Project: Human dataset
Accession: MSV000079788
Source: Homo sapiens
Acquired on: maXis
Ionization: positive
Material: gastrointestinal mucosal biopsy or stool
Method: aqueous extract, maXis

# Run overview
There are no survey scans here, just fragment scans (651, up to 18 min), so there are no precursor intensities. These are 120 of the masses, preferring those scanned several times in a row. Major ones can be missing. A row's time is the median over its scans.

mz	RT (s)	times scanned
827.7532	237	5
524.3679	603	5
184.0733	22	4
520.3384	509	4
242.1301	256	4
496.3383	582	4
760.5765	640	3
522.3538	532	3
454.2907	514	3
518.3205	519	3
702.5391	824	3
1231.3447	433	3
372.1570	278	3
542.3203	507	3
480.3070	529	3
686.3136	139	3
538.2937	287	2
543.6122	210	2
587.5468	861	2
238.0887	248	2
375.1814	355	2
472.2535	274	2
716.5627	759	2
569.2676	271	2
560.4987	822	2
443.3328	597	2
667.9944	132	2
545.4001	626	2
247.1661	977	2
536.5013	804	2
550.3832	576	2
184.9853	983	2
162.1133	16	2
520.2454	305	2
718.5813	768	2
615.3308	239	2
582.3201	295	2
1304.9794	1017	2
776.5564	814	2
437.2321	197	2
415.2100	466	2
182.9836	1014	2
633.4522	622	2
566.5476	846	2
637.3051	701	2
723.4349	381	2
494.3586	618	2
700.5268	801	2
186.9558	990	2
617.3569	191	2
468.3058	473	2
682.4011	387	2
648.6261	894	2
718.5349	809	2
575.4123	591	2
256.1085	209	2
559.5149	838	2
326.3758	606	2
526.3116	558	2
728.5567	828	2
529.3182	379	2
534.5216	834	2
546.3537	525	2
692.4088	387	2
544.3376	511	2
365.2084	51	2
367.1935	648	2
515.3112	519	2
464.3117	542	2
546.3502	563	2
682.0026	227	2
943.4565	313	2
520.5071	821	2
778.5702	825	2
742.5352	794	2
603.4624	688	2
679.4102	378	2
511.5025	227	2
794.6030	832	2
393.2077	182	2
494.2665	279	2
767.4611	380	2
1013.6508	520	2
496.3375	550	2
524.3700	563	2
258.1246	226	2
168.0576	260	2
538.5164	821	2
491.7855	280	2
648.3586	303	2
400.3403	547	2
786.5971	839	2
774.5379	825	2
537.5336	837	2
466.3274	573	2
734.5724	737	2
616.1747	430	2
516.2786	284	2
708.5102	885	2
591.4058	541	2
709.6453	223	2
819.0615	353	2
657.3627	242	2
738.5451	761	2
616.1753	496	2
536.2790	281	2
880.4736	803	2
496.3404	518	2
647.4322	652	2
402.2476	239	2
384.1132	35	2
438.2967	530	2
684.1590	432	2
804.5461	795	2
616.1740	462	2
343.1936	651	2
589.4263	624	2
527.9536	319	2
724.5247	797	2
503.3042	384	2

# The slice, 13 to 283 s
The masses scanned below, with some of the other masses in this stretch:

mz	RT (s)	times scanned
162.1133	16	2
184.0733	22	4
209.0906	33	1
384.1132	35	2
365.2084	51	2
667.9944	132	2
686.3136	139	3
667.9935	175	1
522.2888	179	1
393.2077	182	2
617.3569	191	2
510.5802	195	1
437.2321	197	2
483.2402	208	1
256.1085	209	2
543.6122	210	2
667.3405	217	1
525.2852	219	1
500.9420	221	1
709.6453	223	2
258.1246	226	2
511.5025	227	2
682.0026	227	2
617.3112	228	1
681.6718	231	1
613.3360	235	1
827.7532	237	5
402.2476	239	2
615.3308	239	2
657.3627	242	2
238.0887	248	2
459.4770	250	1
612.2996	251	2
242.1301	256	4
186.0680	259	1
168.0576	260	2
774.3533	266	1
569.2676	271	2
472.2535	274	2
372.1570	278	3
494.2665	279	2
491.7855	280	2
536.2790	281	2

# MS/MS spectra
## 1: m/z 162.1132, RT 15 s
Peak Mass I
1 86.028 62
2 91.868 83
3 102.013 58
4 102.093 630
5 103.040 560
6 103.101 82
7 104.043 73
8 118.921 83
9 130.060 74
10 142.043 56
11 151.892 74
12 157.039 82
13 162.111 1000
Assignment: Losses from the precursor: C3H9N to 103.040, C2H4O2 to 102.093. Low-mass fragments fit 102.093 C5H12NO+. Tentative formulas, best first: C7H16NO3+, score 0.22. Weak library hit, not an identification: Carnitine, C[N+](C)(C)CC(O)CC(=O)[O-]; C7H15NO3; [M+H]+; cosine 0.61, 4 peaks.

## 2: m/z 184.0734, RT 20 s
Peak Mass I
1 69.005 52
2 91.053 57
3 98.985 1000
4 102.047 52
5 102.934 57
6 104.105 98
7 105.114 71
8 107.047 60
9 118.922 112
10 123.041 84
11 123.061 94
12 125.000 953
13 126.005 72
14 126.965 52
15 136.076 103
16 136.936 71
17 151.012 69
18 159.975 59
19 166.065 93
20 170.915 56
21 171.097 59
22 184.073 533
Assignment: Composition C5H15NO4P+; not identified further. A better scan would help confirm this. Estimated probability 0.97.
Assigned peaks: 98.985: H4O4P+ (C5H11N lost); 125.000: C2H6O4P+ (C3H9N lost); 166.065: C5H13NO3P+ (H2O lost); 184.073: precursor

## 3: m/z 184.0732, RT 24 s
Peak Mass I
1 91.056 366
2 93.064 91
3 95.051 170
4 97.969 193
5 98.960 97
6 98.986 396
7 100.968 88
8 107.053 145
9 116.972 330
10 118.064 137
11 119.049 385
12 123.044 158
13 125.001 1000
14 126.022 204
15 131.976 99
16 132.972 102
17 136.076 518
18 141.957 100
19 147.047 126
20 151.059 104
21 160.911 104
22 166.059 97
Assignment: Composition C5H15NO4P+; not identified further. A better scan would help confirm this. Estimated probability 0.97.
Assigned peaks: 98.986: H4O4P+ (C5H11N lost); 125.001: C2H6O4P+ (C3H9N lost)

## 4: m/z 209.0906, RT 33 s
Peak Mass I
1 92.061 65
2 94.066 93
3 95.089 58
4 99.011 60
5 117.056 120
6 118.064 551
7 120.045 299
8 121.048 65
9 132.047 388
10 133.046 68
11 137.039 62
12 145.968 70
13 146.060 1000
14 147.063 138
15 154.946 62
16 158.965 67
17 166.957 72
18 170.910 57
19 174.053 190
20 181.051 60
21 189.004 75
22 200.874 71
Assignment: Low-mass fragments fit 94.066 C6H8N+. No confident formula. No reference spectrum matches.

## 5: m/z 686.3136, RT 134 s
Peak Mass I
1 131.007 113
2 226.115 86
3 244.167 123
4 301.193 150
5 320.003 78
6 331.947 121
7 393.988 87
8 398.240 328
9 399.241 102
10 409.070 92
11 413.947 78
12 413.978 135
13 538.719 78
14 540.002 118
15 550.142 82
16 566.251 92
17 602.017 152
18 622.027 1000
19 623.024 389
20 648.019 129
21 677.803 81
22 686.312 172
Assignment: Composition C29H48N7O10S+; not identified further. A better scan would help confirm this. Much of the strong signal is not assigned to this ion.

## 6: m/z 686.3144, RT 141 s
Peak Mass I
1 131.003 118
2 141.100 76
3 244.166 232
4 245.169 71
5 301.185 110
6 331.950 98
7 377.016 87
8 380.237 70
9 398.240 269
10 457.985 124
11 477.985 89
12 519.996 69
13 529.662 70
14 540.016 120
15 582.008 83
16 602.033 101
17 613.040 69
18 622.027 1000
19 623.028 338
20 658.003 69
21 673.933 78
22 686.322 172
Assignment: Composition C29H48N7O10S+; not identified further. A better scan would help confirm this. Much of the strong signal is not assigned to this ion.

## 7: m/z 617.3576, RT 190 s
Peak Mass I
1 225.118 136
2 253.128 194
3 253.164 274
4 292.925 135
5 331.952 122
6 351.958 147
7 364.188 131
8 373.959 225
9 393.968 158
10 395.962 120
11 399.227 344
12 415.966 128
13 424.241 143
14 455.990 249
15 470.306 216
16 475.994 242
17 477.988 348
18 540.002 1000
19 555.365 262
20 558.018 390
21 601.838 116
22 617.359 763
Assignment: Best ion formula, uncertain: C26H49N8O9+. A better scan would help confirm this. Much of the strong signal is not assigned to this ion.

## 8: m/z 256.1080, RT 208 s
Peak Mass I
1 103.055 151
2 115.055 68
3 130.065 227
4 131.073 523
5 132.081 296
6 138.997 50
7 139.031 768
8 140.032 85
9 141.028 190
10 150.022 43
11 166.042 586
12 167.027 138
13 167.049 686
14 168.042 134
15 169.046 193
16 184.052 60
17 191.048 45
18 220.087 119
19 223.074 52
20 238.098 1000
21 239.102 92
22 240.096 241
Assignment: Level 3: C13H18ClNO2 | [M+H]+ | Radafaxine or isomer | CC1NC(C)(C)COC1(O)c1cccc(Cl)c1. (Organoheterocyclic compounds / Oxazinanes).
Assigned peaks: 103.055: C8H7+; 115.055: C9H7+; 130.065: C9H8N+; 132.081: C9H10N+; 139.031: C8H8Cl+; 166.042: C9H9ClN+ (C4H10O2 lost); 167.027: C9H8ClO+ (C4H11NO lost); 184.052: C9H11ClNO+ (C4H8O lost); 238.098: C13H17ClNO+ (H2O lost)

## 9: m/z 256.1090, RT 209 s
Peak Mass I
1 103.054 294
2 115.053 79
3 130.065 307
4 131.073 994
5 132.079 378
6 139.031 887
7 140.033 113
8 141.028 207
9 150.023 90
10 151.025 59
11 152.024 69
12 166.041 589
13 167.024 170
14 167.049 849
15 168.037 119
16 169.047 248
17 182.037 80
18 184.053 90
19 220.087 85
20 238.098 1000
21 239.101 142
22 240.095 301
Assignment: [M+H]+ of C13H18ClNO2, probably Radafaxine, CC1NC(C)(C)COC1(O)c1cccc(Cl)c1. Estimated probability 0.77. Likely class: Oxazinanes.
Chance of each structure for C13H18ClNO2 [M+H]+: Radafaxine, CC1NC(C)(C)COC1(O)c1cccc(Cl)c1, p=0.77; hydroxybupropion, CC(NC(C)(C)CO)C(=O)c1cccc(Cl)c1, p=0.12; 2-(4-chlorophenyl)-3,5,5-trimethylmorpholin-2-ol, CC1NC(C)(C)COC1(O)c1ccc(Cl)cc1, p=0.04; other, p=0.07
Assigned peaks: 103.054: C8H7+; 115.053: C9H7+; 130.065: C9H8N+; 139.031: C8H8Cl+; 166.041: C9H9ClN+ (C4H10O2 lost); 182.037: C9H9ClNO+ (C4H10O lost); 184.053: C9H11ClNO+ (C4H8O lost)

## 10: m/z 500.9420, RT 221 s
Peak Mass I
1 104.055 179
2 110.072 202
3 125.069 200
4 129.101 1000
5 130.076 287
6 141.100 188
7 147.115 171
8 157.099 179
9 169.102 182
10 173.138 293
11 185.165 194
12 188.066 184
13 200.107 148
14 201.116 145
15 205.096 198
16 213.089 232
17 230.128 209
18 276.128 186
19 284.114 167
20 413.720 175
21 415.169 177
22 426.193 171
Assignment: Low-mass fragments fit 169.102 C13H13+. No confident formula. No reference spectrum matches.

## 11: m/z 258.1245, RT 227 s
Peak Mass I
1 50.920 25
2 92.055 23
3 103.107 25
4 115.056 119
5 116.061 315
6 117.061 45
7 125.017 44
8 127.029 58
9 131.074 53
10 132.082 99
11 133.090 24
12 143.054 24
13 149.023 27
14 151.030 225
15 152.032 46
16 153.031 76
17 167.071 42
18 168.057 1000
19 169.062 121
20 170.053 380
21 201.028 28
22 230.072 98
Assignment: C13H21ClNO2+; most likely C13H20ClNO2 as [M+H]+. No structure assigned. Estimated probability 0.92. Likely class: Benzene and substituted derivatives.
Chance of each structure for C13H20ClNO2 [M+H]+: CC(NC(C)(C)CO)C(O)c1cccc(Cl)c1, p=0.39; other, p=0.61
Assigned peaks: 115.056: C9H7+; 125.017: C7H6Cl+; 132.082: C9H10N+; 168.057: C9H11ClN+ (C4H10O2 lost)

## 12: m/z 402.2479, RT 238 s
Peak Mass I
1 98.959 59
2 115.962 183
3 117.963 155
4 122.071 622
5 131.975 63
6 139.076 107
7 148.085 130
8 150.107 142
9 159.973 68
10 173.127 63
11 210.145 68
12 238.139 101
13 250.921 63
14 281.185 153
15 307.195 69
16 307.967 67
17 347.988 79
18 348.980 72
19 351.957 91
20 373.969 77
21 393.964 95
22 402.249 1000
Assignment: [M+H]+ of C21H31N5O3; best candidate, uncertain: 6-hydroxy buspirone, O=C1CC2(CCCC2)C(O)C(=O)N1CCCCN1CCN(c2ncccn2)CC1.

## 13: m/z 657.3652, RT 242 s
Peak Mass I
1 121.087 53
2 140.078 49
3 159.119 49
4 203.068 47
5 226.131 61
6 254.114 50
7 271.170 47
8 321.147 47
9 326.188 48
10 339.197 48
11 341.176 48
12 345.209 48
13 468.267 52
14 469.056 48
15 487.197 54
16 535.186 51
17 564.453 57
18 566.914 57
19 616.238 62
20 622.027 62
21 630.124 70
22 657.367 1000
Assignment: Composition C28H58NaO15+; not identified further. This ion alone may not settle the call.

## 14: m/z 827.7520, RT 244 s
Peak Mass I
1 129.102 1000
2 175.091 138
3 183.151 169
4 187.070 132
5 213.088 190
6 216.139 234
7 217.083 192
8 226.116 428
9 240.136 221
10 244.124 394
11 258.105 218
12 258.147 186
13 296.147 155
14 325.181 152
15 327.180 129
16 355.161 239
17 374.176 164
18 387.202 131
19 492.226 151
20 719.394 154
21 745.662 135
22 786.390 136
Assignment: No confident formula. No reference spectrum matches.

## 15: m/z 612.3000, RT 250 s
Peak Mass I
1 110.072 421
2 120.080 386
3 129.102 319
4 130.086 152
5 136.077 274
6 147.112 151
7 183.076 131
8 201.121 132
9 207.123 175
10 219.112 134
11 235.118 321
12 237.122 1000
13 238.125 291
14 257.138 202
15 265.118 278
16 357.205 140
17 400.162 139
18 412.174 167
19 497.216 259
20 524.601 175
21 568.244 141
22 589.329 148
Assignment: Low-mass fragments fit 147.112 C6H15N2O2+, 136.077 C8H10NO+. Possible markers: 136.077 (tyrosine immonium). No confident formula. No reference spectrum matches.

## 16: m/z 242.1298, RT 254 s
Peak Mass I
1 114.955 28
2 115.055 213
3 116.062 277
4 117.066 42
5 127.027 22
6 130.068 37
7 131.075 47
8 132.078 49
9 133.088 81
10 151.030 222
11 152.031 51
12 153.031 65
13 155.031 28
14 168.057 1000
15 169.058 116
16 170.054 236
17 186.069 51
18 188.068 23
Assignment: [M+H]+ of C13H20ClNO, probably threo-Dihydrobupropion, CC(NC(C)(C)C)C(O)c1cccc(Cl)c1. Estimated probability 0.83. Likely class: Benzene and substituted derivatives.
Chance of each structure for C13H20ClNO [M+H]+: threo-Dihydrobupropion, CC(NC(C)(C)C)C(O)c1cccc(Cl)c1, p=0.83; other, p=0.17
Assigned peaks: 115.055: C9H7+; 168.057: C9H11ClN+ (C4H10O lost); 186.069: C9H13ClNO+ (C4H8 lost)

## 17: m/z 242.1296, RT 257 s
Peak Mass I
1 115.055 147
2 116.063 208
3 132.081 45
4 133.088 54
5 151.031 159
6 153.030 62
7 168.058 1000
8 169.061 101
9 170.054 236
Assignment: Best structure, with high confidence: threo-Dihydrobupropion, CC(NC(C)(C)C)C(O)c1cccc(Cl)c1 (C13H20ClNO, [M+H]+). Estimated probability 0.92. Likely class: Benzene and substituted derivatives.
Chance of each structure for C13H20ClNO [M+H]+: threo-Dihydrobupropion, CC(NC(C)(C)C)C(O)c1cccc(Cl)c1, p=0.92; other, p=0.08
Assigned peaks: 115.055: C9H7+; 132.081: C9H10N+; 168.058: C9H11ClN+ (C4H10O lost)

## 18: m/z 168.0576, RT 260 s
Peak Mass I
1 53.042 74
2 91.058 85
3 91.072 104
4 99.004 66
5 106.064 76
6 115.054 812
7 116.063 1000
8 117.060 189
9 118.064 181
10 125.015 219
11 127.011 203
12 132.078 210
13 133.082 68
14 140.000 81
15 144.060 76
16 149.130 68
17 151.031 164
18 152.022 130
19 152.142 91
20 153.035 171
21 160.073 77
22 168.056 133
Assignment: Best ion formula, uncertain: C9H11ClN+. This ion alone may not settle the call.

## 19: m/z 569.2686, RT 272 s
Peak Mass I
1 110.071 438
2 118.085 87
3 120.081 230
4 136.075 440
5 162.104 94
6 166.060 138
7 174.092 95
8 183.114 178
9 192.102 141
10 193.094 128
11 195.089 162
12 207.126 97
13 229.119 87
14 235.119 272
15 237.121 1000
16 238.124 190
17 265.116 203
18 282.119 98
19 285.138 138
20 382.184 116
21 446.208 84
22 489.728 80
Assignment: Low-mass fragments fit 120.081 C8H10N+. Possible markers: 120.081 (phenylalanine immonium). No confident formula. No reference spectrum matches.

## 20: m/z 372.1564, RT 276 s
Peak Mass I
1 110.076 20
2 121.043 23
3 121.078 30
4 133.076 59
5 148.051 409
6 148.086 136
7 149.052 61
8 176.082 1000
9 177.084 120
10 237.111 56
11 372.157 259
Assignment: C19H22ClN5O, seen as [M+H]+. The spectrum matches Trazodone, O=c1n(CCCN2CCN(c3cccc(Cl)c3)CC2)nc2ccccn12 (MSI level 2). (Organoheterocyclic compounds > Diazinanes).
Assigned peaks: 133.076: C8H9N2+; 148.051: C7H6N3O+; 176.082: C9H10N3O+; 372.157: precursor

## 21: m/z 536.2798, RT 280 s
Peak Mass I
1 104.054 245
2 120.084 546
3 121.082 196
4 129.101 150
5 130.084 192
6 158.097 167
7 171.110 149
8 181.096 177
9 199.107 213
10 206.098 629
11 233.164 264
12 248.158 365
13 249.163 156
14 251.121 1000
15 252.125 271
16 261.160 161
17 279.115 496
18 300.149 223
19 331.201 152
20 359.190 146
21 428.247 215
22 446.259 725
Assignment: Best ion formula, uncertain: C28H42NO9+. This spectrum alone may not be enough to confirm it.

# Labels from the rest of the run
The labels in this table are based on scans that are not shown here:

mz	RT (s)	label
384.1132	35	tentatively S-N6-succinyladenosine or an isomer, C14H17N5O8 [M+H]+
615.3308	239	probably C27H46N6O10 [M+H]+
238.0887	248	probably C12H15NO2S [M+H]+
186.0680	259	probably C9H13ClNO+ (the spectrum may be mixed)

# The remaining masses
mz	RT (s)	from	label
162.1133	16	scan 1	not assigned
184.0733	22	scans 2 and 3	probably C5H15NO4P+
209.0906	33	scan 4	not assigned
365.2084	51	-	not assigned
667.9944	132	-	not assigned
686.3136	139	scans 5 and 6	probably C29H48N7O10S+ (the spectrum may be mixed)
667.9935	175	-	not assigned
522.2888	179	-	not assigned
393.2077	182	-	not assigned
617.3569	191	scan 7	tentatively C26H49N8O9+ (the spectrum may be mixed)
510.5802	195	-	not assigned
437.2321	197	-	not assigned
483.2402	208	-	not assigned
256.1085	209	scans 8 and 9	likely Radafaxine, C13H18ClNO2 [M+H]+
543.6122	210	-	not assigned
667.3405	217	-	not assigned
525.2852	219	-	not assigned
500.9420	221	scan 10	not assigned
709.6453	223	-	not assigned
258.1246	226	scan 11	probably C13H20ClNO2 [M+H]+
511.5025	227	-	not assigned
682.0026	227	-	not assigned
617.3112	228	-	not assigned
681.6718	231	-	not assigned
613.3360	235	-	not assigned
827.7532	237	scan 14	not assigned
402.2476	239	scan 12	tentatively 6-hydroxy buspirone, C21H31N5O3 [M+H]+
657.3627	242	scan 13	probably C28H58NaO15+
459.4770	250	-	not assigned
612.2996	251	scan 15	not assigned
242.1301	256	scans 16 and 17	likely threo-Dihydrobupropion, C13H20ClNO [M+H]+
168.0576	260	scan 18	tentatively C9H11ClN+
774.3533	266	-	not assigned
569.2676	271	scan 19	not assigned
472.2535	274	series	likely a PEG-type polymer or detergent, one of a series 44.026 Da apart in neutral mass
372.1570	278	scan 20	putatively Trazodone, C19H22ClN5O [M+H]+
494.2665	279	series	likely a PEG-type polymer or detergent, one of a series 44.026 Da apart in neutral mass
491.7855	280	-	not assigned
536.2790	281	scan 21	tentatively C28H42NO9+